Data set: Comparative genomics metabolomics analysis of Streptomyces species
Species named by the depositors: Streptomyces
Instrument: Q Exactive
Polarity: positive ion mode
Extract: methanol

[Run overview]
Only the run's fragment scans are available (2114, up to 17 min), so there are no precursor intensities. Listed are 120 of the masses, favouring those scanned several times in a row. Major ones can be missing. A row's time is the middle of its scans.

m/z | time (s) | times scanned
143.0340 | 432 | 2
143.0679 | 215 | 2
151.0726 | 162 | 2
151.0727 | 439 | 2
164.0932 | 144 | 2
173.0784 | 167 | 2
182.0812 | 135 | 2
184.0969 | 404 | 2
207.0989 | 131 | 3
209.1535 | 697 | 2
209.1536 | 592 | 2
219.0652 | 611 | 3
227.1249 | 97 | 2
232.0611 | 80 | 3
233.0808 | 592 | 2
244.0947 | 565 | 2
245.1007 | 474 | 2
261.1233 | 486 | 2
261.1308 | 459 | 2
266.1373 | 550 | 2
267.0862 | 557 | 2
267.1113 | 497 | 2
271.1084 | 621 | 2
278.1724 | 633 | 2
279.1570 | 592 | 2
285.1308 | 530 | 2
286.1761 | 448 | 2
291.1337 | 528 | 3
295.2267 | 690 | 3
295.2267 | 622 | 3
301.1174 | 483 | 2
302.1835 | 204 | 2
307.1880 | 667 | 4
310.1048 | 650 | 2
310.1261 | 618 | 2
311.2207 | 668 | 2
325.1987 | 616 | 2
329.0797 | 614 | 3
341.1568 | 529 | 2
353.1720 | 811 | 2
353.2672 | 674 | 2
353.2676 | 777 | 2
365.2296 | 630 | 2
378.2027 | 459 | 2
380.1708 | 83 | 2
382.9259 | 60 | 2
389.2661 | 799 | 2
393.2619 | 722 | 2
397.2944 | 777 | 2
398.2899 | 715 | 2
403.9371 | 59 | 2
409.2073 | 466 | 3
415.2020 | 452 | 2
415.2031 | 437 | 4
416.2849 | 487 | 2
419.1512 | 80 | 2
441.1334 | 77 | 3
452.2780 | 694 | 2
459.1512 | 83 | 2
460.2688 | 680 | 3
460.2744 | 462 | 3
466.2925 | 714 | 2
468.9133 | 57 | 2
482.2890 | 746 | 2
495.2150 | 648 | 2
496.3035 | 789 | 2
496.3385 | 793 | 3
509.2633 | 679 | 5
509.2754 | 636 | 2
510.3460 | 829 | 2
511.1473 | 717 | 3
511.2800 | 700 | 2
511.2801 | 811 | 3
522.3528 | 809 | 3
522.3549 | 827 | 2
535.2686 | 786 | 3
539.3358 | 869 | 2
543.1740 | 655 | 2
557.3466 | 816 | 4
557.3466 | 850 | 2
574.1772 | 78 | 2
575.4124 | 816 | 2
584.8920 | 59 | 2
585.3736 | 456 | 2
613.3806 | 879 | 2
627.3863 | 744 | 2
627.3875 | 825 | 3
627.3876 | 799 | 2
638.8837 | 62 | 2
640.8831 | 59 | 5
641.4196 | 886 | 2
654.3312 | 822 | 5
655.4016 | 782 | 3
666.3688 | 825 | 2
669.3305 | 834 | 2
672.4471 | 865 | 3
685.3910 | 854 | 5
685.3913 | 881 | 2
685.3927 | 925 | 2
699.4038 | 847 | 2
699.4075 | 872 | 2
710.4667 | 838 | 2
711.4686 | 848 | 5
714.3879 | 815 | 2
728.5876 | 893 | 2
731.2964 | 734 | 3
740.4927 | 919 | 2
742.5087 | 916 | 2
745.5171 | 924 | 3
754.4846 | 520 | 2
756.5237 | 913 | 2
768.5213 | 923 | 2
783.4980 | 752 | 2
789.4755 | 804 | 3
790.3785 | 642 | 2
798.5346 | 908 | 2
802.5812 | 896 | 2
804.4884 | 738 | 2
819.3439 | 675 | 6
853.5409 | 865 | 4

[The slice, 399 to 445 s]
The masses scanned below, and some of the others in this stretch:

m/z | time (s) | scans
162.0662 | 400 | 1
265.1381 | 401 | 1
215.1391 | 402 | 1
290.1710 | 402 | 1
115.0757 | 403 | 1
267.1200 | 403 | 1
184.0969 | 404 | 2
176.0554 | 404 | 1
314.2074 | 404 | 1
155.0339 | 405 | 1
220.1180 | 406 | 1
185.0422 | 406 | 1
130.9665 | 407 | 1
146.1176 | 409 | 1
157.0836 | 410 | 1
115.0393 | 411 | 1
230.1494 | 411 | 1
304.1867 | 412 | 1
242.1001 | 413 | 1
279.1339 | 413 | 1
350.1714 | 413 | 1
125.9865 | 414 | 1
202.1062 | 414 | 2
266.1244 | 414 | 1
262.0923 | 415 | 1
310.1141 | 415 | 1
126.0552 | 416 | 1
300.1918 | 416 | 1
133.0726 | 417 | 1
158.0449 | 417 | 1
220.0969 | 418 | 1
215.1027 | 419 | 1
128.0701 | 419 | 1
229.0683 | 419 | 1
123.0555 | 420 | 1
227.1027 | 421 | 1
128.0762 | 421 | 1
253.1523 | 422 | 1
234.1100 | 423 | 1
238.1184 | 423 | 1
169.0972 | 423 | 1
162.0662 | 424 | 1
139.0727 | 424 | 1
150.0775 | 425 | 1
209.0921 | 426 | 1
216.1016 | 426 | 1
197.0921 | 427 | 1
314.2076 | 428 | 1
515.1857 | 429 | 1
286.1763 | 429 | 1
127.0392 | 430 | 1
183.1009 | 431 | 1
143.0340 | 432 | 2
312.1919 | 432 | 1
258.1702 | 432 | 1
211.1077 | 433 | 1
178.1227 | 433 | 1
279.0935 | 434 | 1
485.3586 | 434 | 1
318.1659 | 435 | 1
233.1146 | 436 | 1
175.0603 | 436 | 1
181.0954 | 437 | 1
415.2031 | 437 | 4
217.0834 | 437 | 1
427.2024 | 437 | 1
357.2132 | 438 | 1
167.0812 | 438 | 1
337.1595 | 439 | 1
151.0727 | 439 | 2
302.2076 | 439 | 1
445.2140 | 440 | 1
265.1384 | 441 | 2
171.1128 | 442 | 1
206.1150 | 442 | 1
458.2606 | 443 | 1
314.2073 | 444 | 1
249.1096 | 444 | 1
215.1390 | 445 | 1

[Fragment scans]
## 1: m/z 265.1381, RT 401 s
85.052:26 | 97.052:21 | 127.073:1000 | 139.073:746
Tentatively Nc1nc(N)nc(NCNc2nc(N)nc(N)n2)n1 or a related isomer (C7H12N12, [M+H]+).
Structure candidates for C7H12N12 [M+H]+, most likely first: Nc1nc(N)nc(NCNc2nc(N)nc(N)n2)n1 (0.42); something else (0.58)

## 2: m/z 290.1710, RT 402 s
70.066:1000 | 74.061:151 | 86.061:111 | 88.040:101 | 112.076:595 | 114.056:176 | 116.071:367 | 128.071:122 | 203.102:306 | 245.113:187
Best ion formula, uncertain: C12H24N3O5+.
Peak assignments: 245.113 C10H17N2O5+; 203.102 C8H15N2O4+; 128.071 C6H10NO2+; 116.071 C5H10NO2+; 114.056 C5H8NO2+; 112.076 C6H10NO+; 88.040 C3H6NO2+; 86.061 C4H8NO+; 74.061 C3H8NO+; 70.066 C4H8N+

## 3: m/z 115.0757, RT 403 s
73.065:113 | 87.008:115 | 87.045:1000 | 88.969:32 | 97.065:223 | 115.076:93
C6H11O2+; most likely C6H10O2 as [M+H]+. No structure assigned.
Structure candidates for C6H10O2 [M+H]+, most likely first: Ethyl crotonate, CC=CC(=O)OCC (0.24); Ethyl methacrylate, C=C(C)C(=O)OCC (0.03); something else (0.73)
Peak assignments: 115.076 C6H11O2+ precursor; 97.065 C6H9O+; 87.045 C4H7O2+; 73.065 C4H9O+

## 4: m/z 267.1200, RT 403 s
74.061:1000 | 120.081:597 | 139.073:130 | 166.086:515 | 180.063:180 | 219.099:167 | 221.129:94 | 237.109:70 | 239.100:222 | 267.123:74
By mass alone: 120.081 C8H10N+, 74.061 C3H8NO+.

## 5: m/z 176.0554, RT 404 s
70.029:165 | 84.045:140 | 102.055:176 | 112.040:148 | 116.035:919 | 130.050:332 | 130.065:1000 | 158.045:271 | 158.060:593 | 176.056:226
C6H10NO5+; most likely C6H9NO5 as [M+H]+. No structure assigned. Class: Carboxylic acids and derivatives.
Structure candidates for C6H9NO5 [M+H]+, most likely first: 3-hydroxy-2-(2-oxopropanoylamino)propanoic acid, CC(=O)C(=O)NC(CO)C(=O)O (0.29); 2-(2-oxoethylamino)butanedioic acid, O=CCNC(CC(=O)O)C(=O)O (0.29); something else (0.42)
Peak assignments: 176.056 C6H10NO5+ precursor; 158.045 C6H8NO4+; 130.050 C5H8NO3+; 116.035 C4H6NO3+; 112.040 C5H6NO2+; 102.055 C4H8NO2+; 84.045 C4H6NO+; 70.029 C3H4NO+

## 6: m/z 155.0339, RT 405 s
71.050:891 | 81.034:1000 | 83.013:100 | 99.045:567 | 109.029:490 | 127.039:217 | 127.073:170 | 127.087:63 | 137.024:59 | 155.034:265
Likely patulin, O=C1C=C2C(=CCOC2O)O1 or a close isomer (C7H6O4, [M+H]+).
Structure candidates for C7H6O4 [M+H]+, most likely first: patulin, O=C1C=C2C(=CCOC2O)O1 (0.50); neopatulin, O=C1C=C2COC(O)C=C2O1 (0.06); something else (0.44)
Peak assignments: 155.034 C7H7O4+ precursor; 137.024 C7H5O3+; 127.039 C6H7O3+; 109.029 C6H5O2+; 99.045 C5H7O2+; 83.013 C4H3O2+; 81.034 C5H5O+; 71.050 C4H7O+

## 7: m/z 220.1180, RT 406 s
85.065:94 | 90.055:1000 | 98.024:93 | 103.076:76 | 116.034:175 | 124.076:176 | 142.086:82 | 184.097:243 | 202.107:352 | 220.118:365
Putatively pantothenic acid (C9H17NO5, [M+H]+): CC(C)(CO)C(O)C(=O)NCCC(=O)O. Class: Organic oxygen compounds / Organooxygen compounds.
Peak assignments: 220.118 C9H18NO5+ precursor; 202.107 C9H16NO4+; 184.097 C9H14NO3+; 142.086 C7H12NO2+; 124.076 C7H10NO+; 116.034 C4H6NO3+; 103.076 C5H11O2+; 98.024 C4H4NO2+; 90.055 C3H8NO2+; 85.065 C5H9O+

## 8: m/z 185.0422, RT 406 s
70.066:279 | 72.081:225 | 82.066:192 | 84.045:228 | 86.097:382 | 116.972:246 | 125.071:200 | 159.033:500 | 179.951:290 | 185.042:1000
Likely inorganic or metal-containing ion. This scan alone may not settle the call.

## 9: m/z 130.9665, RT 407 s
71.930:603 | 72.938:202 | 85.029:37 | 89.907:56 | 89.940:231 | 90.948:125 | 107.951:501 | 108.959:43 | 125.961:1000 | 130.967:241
Likely inorganic or metal-containing ion.

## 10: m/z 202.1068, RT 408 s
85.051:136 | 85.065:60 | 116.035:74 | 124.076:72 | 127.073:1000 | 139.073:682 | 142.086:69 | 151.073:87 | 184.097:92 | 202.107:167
Best ion formula, uncertain: C9H16NO4+. This scan alone may not settle the call. Some main peaks are unassigned, so the spectrum may be mixed.

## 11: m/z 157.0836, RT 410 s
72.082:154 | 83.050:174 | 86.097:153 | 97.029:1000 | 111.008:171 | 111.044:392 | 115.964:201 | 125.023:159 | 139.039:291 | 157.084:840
By mass alone: 111.044 C6H7O2+, 97.029 C5H5O2+, 83.050 C5H7O+.

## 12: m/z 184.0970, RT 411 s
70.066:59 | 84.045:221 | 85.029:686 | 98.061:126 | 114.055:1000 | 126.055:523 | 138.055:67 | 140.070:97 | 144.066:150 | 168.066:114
Appears at about the same time as scan 7, and together they fit one molecule, C9H17NO5, as [M+H]+ there and [M+H-2H2O]+ here. That would make the ion C9H14NO3+.
Peak assignments: 168.066 C8H10NO3+; 144.066 C6H10NO3+; 140.070 C7H10NO2+; 138.055 C7H8NO2+; 126.055 C6H8NO2+; 114.055 C5H8NO2+; 98.061 C5H8NO+; 85.029 C4H5O2+; 84.045 C4H6NO+; 70.066 C4H8N+

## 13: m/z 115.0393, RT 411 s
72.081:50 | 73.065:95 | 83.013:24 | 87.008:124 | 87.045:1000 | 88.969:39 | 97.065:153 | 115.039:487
C5H7O3+; most likely C5H6O3 as [M+H]+. No structure assigned.
Structure candidates for C5H6O3 [M+H]+, most likely first: 2,3-dihydro-1,4-dioxepin-5-one, O=C1C=COCCO1 (0.10); 2H-pyran-4,5-diol, OC1=CCOC=C1O (0.03); something else (0.87)
Peak assignments: 115.039 C5H7O3+ precursor; 87.045 C4H7O2+; 87.008 C3H3O3+

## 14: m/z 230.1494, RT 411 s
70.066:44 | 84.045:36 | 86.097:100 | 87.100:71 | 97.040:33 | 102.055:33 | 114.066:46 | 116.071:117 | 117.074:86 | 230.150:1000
By mass alone: 116.071 C5H10NO2+, 114.066 C4H8N3O+, 102.055 C4H8NO2+, 97.040 C4H5N2O+, 86.097 C5H12N+, 84.045 C4H6NO+, 70.066 C4H8N+.

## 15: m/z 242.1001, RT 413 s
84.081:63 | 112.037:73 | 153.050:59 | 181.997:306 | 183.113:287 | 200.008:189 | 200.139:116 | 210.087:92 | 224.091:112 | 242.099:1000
Ion formula C9H17NNaO5+; adduct and structure open. This scan alone may not settle the call.

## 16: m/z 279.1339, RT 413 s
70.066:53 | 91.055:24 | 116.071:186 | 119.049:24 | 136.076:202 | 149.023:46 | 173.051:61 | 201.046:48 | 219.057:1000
Best ion formula, uncertain: C14H19N2O4+.

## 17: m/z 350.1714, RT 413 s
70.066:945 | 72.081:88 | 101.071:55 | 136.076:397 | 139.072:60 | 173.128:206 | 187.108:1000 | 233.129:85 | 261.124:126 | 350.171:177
Tentatively Tyr-Pro-Ala, CC(NC(=O)C1CCCN1C(=O)C(N)Cc1ccc(O)cc1)C(=O)O or a related isomer (C17H23N3O5, [M+H]+).
Peak assignments: 350.171 C17H24N3O5+ precursor; 261.124 C14H17N2O3+; 233.129 C13H17N2O2+; 187.108 C8H15N2O3+; 173.128 C8H17N2O2+; 139.072 C3H11N2O4+; 136.076 C8H10NO+; 101.071 C4H9N2O+; 72.081 C4H10N+; 70.066 C4H8N+

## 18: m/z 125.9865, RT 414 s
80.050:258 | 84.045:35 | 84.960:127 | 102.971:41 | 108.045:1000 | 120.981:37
Likely inorganic or metal-containing ion. This scan alone may not settle the call.

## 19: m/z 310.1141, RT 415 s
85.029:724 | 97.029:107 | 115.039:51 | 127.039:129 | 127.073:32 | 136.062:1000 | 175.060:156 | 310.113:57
C12H16N5O5+; most likely C12H15N5O5 as [M+H]+. No structure assigned. Class: Purine nucleosides.
Structure candidates for C12H15N5O5 [M+H]+, most likely first: CC(=O)OC1C(O)C(CO)OC1n1cnc2c(N)ncnc21 (0.24); CC(=O)OC1C(CO)OC(n2cnc3c(N)ncnc32)C1O (0.16); something else (0.60)
Peak assignments: 310.113 C12H16N5O5+ precursor; 175.060 C7H11O5+; 136.062 C5H6N5+; 127.039 C6H7O3+; 115.039 C5H7O3+; 97.029 C5H5O2+; 85.029 C4H5O2+

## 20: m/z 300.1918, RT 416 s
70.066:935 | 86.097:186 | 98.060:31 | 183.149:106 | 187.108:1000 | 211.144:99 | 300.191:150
C14H26N3O4+; most likely C14H25N3O4 as [M+H]+. No structure assigned. Class: Carboxylic acids and derivatives.
Structure candidates for C14H25N3O4 [M+H]+, most likely first: Ile-Pro-Ala, CCC(C)C(N)C(=O)N1CCCC1C(=O)NC(C)C(=O)O (0.16); Leu-Pro-Ala, CC(C)CC(N)C(=O)N1CCCC1C(=O)NC(C)C(=O)O (0.11); something else (0.73)
Peak assignments: 300.191 C14H26N3O4+ precursor; 211.144 C11H19N2O2+; 187.108 C8H15N2O3+; 183.149 C10H19N2O+; 86.097 C5H12N+; 70.066 C4H8N+

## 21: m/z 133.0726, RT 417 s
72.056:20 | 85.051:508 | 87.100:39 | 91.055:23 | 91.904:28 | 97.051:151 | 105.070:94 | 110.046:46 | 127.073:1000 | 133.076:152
Precursor loses 2 H2O to 97.051.

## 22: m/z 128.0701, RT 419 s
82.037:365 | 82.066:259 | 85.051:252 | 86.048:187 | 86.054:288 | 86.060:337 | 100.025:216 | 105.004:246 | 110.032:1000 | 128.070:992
Precursor loses C2H2O to 86.060, CH2O2 to 82.066. By mass alone: 86.060 C4H8NO+, 82.066 C5H8N+.

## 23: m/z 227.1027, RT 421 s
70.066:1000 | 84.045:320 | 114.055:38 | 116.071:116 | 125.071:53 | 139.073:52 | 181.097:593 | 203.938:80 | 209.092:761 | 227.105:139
Likely Cyclo(Pro-Glu), O=C(O)CCC1NC(=O)C2CCCN2C1=O or a close isomer (C10H14N2O4, [M+H]+). Class: Carboxylic acids and derivatives.
Peak assignments: 227.105 C10H15N2O4+ precursor; 209.092 C10H13N2O3+; 181.097 C9H13N2O2+; 125.071 C6H9N2O+; 116.071 C5H10NO2+; 84.045 C4H6NO+; 70.066 C4H8N+

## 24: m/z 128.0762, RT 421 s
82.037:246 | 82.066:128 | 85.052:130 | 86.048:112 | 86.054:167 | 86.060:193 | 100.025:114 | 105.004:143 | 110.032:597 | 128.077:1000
No annotation.

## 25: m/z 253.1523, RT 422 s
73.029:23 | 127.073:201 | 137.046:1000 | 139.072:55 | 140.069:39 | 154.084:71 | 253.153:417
C11H22N2NaO3+; most likely C11H22N2O3 as [M+Na]+. No structure assigned. This scan alone may not settle the call.
Peak assignments: 253.153 C11H22N2NaO3+ precursor; 154.084 C6H13NNaO2+; 139.072 C6H12NaO2+; 127.073 C5H12NaO2+

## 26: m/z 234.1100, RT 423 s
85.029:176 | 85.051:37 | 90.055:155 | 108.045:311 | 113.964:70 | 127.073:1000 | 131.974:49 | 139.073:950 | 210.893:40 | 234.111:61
Best ion formula, uncertain: C11H17NNaO3+. This scan alone may not settle the call.
Peak assignments: 234.111 C11H17NNaO3+ precursor; 139.073 C6H12NaO2+; 127.073 C5H12NaO2+; 108.045 C6H6NO+; 90.055 C3H8NO2+; 85.029 C4H5O2+

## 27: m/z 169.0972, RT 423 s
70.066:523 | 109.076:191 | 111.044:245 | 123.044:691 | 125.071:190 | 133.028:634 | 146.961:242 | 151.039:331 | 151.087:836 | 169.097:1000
C8H13N2O2+; most likely C8H12N2O2 as [M+H]+. No structure assigned.
Structure candidates for C8H12N2O2 [M+H]+, most likely first: Cyclo(-Ala-Pro), CC1N=C(O)C2CCCN2C1=O (0.55); N-prop-2-enoylpyrrolidine-2-carboxamide, C=CC(=O)NC(=O)C1CCCN1 (0.04); something else (0.41)
Peak assignments: 169.097 C8H13N2O2+ precursor; 151.087 C8H11N2O+; 125.071 C6H9N2O+; 123.044 C7H7O2+; 111.044 C6H7O2+; 109.076 C6H9N2+; 70.066 C4H8N+

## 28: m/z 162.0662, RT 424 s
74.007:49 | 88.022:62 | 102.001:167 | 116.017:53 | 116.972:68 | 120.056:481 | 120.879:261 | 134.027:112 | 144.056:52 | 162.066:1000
C8H8N3O+; most likely C8H7N3O as [M+H]+. No structure assigned.

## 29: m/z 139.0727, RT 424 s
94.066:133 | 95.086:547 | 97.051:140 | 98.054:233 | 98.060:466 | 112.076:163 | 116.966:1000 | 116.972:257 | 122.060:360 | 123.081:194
By mass alone: 98.060 C5H8NO+, 97.051 C3H5N4+, 94.066 C6H8N+.

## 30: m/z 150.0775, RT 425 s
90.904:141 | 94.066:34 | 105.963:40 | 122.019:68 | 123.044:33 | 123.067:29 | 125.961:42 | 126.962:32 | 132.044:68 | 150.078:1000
Best ion formula, uncertain: C6H8N5+.

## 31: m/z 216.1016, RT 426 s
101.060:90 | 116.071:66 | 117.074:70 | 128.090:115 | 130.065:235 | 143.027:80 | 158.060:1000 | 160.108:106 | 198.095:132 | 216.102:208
Ion formula C13H14NO2+; adduct and structure open. This scan alone may not settle the call.
Peak assignments: 216.102 C13H14NO2+ precursor; 158.060 C10H8NO+; 130.065 C9H8N+; 116.071 C5H10NO2+; 101.060 C5H9O2+

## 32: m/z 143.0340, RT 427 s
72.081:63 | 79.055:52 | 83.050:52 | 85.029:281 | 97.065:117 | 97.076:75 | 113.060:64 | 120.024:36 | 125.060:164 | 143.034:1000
Best ion formula, uncertain: C6H7O4+.

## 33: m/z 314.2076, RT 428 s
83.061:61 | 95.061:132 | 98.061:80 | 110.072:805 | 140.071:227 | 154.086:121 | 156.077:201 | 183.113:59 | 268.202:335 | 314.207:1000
Ion formula C15H28N3O4+; adduct and structure open. This scan alone may not settle the call.
Peak assignments: 314.207 C15H28N3O4+ precursor; 268.202 C14H26N3O2+; 183.113 C9H15N2O2+; 156.077 C6H10N3O2+; 154.086 C8H12NO2+; 140.071 C7H10NO2+; 110.072 C5H8N3+; 98.061 C5H8NO+; 95.061 C5H7N2+; 83.061 C4H7N2+

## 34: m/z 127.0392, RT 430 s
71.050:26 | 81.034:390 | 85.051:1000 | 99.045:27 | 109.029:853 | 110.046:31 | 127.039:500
Ion formula C6H7O3+; adduct and structure open. Class: Phenols. May be an in-source fragment.
Peak assignments: 127.039 C6H7O3+ precursor; 109.029 C6H5O2+; 81.034 C5H5O+

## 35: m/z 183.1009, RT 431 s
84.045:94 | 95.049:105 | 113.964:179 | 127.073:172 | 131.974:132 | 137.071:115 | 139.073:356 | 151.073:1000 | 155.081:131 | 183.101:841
Best ion formula, uncertain: C10H15O3+. This scan alone may not settle the call. Some main peaks are unassigned, so the spectrum may be mixed.

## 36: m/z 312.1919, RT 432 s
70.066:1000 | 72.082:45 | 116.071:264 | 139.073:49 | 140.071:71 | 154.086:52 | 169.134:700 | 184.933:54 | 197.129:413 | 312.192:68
Tentatively Pro-Val-Pro, CC(C)C(NC(=O)C1CCCN1)C(=O)N1CCCC1C(=O)O or a related isomer (C15H25N3O4, [M+H]+).
Peak assignments: 312.192 C15H26N3O4+ precursor; 197.129 C10H17N2O2+; 169.134 C9H17N2O+; 154.086 C8H12NO2+; 140.071 C7H10NO2+; 116.071 C5H10NO2+; 72.082 C4H10N+; 70.066 C4H8N+

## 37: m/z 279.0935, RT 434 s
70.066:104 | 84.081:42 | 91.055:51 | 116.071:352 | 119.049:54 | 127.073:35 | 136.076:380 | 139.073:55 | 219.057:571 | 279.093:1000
By mass alone: 136.076 C8H10NO+, 116.071 C5H10NO2+, 84.081 C5H10N+, 70.066 C4H8N+.

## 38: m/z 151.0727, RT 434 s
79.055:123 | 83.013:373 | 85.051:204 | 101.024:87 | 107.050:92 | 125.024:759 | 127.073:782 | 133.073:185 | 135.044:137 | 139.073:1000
By mass alone: 107.050 C7H7O+, 79.055 C6H7+.

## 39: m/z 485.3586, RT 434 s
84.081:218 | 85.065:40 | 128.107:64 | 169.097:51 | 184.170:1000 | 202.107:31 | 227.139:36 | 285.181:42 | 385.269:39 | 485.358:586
Best ion formula, uncertain: C26H49N2O6+.
Structure candidates for C26H48N2O6 [M+H]+, most likely first: CC1(C)CC(O)CC(C)(C)N1CCOC(=O)CCC(=O)OCCN1C(C)(C)CC(O)CC1(C)C (in silico) (0.16); something else (0.84)
Peak assignments: 485.358 C26H49N2O6+ precursor; 285.181 C14H25N2O4+; 184.170 C11H22NO+; 169.097 C8H13N2O2+; 128.107 C7H14NO+; 85.065 C5H9O+; 84.081 C5H10N+

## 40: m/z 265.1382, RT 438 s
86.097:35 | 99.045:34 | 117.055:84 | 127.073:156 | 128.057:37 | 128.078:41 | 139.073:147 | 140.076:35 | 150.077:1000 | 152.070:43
C7H13N12+; most likely C7H12N12 as [M+H]+. No structure assigned.
Structure candidates for C7H12N12 [M+H]+, most likely first: Nc1nc(N)nc(NCNc2nc(N)nc(N)n2)n1 (0.59); something else (0.41)

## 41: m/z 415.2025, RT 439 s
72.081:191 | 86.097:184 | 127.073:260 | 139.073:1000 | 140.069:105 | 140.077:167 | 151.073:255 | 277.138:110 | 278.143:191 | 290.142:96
By mass alone: 86.097 C5H12N+, 72.081 C4H10N+.

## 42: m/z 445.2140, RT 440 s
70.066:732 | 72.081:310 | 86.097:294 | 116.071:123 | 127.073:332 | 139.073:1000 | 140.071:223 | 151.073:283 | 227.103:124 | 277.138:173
By mass alone: 140.071 C7H10NO2+, 116.071 C5H10NO2+, 86.097 C5H12N+, 72.081 C4H10N+.

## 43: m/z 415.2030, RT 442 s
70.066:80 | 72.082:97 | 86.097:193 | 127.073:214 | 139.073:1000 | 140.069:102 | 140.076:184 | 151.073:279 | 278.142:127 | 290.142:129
By mass alone: 86.097 C5H12N+, 72.082 C4H10N+, 70.066 C4H8N+.

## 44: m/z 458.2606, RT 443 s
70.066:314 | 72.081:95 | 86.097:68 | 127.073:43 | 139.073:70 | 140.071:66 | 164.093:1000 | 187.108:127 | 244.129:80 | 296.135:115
By mass alone: 164.093 C7H10N5+, 140.071 C7H10NO2+, 86.097 C5H12N+, 72.081 C4H10N+, 70.066 C4H8N+. Ranked ion formulas (unconfirmed): C20H36N5O7+, score 0.16.

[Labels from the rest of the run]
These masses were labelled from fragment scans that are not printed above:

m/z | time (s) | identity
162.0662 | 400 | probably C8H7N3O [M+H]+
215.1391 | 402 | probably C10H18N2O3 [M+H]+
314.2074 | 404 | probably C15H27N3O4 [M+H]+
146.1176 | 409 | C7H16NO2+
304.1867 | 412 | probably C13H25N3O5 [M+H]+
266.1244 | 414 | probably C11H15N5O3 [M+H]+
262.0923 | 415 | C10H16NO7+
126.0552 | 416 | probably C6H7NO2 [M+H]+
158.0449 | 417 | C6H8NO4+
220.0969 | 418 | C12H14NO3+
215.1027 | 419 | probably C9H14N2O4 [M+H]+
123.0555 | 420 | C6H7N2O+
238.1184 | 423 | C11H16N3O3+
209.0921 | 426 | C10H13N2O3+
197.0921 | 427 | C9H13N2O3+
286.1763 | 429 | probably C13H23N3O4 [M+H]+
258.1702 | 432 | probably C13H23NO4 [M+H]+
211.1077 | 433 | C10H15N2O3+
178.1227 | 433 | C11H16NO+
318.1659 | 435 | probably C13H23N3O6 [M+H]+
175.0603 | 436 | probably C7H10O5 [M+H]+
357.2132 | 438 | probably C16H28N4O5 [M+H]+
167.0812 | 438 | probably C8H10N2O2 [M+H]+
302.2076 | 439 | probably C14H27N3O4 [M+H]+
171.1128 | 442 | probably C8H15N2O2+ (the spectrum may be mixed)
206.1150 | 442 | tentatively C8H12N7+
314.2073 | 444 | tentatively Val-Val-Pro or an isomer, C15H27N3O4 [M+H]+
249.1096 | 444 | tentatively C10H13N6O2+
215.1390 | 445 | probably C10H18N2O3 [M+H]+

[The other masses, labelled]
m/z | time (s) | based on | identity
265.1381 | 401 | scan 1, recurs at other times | tentatively Nc1nc(N)nc(NCNc2nc(N)nc(N)n2)n1 or an isomer, C7H12N12 [M+H]+, usually a lab contaminant (perhaps background, or a peak's tail)
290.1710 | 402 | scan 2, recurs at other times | tentatively C12H24N3O5+ (perhaps background, or a peak's tail)
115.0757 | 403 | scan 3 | probably C6H10O2 [M+H]+
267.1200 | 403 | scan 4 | unlabelled
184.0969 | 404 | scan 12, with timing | probably [M+H-2H2O]+ of the molecule that gives 220.1180 (putatively pantothenic acid)
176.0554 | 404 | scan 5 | probably C6H9NO5 [M+H]+
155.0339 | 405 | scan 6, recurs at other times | likely patulin or an isomer, C7H6O4 [M+H]+ (perhaps background, or a peak's tail)
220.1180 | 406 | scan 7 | putatively pantothenic acid, C9H17NO5 [M+H]+
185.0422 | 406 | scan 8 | probably an inorganic or metal-containing ion
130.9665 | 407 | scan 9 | probably an inorganic or metal-containing ion
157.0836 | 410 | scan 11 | unlabelled
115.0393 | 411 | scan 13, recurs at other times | probably C5H6O3 [M+H]+ (perhaps background, or a peak's tail)
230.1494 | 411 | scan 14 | unlabelled
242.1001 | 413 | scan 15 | probably C9H17NNaO5+
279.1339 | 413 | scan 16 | tentatively C14H19N2O4+
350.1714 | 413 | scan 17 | tentatively Tyr-Pro-Ala or an isomer, C17H23N3O5 [M+H]+
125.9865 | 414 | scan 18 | probably an inorganic or metal-containing ion
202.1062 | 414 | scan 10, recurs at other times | tentatively C9H16NO4+ (the spectrum may be mixed) (perhaps background, or a peak's tail)
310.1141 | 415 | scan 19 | probably C12H15N5O5 [M+H]+
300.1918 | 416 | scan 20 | probably C14H25N3O4 [M+H]+
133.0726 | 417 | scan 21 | unlabelled
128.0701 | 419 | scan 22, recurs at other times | unlabelled (perhaps background, or a peak's tail)
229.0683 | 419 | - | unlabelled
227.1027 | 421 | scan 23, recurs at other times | likely Cyclo(Pro-Glu) or an isomer, C10H14N2O4 [M+H]+ (perhaps background, or a peak's tail)
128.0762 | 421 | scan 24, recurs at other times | unlabelled (perhaps background, or a peak's tail)
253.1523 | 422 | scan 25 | probably C11H22N2O3 [M+Na]+
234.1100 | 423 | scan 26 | tentatively C11H17NNaO3+
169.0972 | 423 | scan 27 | probably C8H12N2O2 [M+H]+
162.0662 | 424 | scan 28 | probably C8H7N3O [M+H]+
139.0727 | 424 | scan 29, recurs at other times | unlabelled (perhaps background, or a peak's tail)
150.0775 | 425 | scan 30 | tentatively C6H8N5+
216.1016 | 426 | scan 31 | probably C13H14NO2+
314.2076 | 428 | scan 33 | probably C15H28N3O4+
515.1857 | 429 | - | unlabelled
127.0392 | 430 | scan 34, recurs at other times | C6H7O3+ (perhaps background, or a peak's tail)
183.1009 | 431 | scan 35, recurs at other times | tentatively C10H15O3+ (the spectrum may be mixed) (perhaps background, or a peak's tail)
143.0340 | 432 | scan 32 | tentatively C6H7O4+
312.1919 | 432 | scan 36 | tentatively Pro-Val-Pro or an isomer, C15H25N3O4 [M+H]+
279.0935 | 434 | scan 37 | unlabelled
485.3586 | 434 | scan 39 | tentatively C26H49N2O6+
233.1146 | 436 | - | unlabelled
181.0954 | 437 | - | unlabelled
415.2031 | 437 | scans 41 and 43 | unlabelled
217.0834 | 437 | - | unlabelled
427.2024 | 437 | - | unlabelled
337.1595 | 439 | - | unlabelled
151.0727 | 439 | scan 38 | unlabelled
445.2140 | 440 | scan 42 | unlabelled
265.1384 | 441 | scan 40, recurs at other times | probably C7H12N12 [M+H]+ (perhaps background, or a peak's tail)
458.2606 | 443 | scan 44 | unlabelled

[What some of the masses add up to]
- At 406 s, 2 masses probably come from one molecule, putatively pantothenic acid (C9H17NO5): 220.1180 [M+H]+ and 184.0969 [M+H-2H2O]+.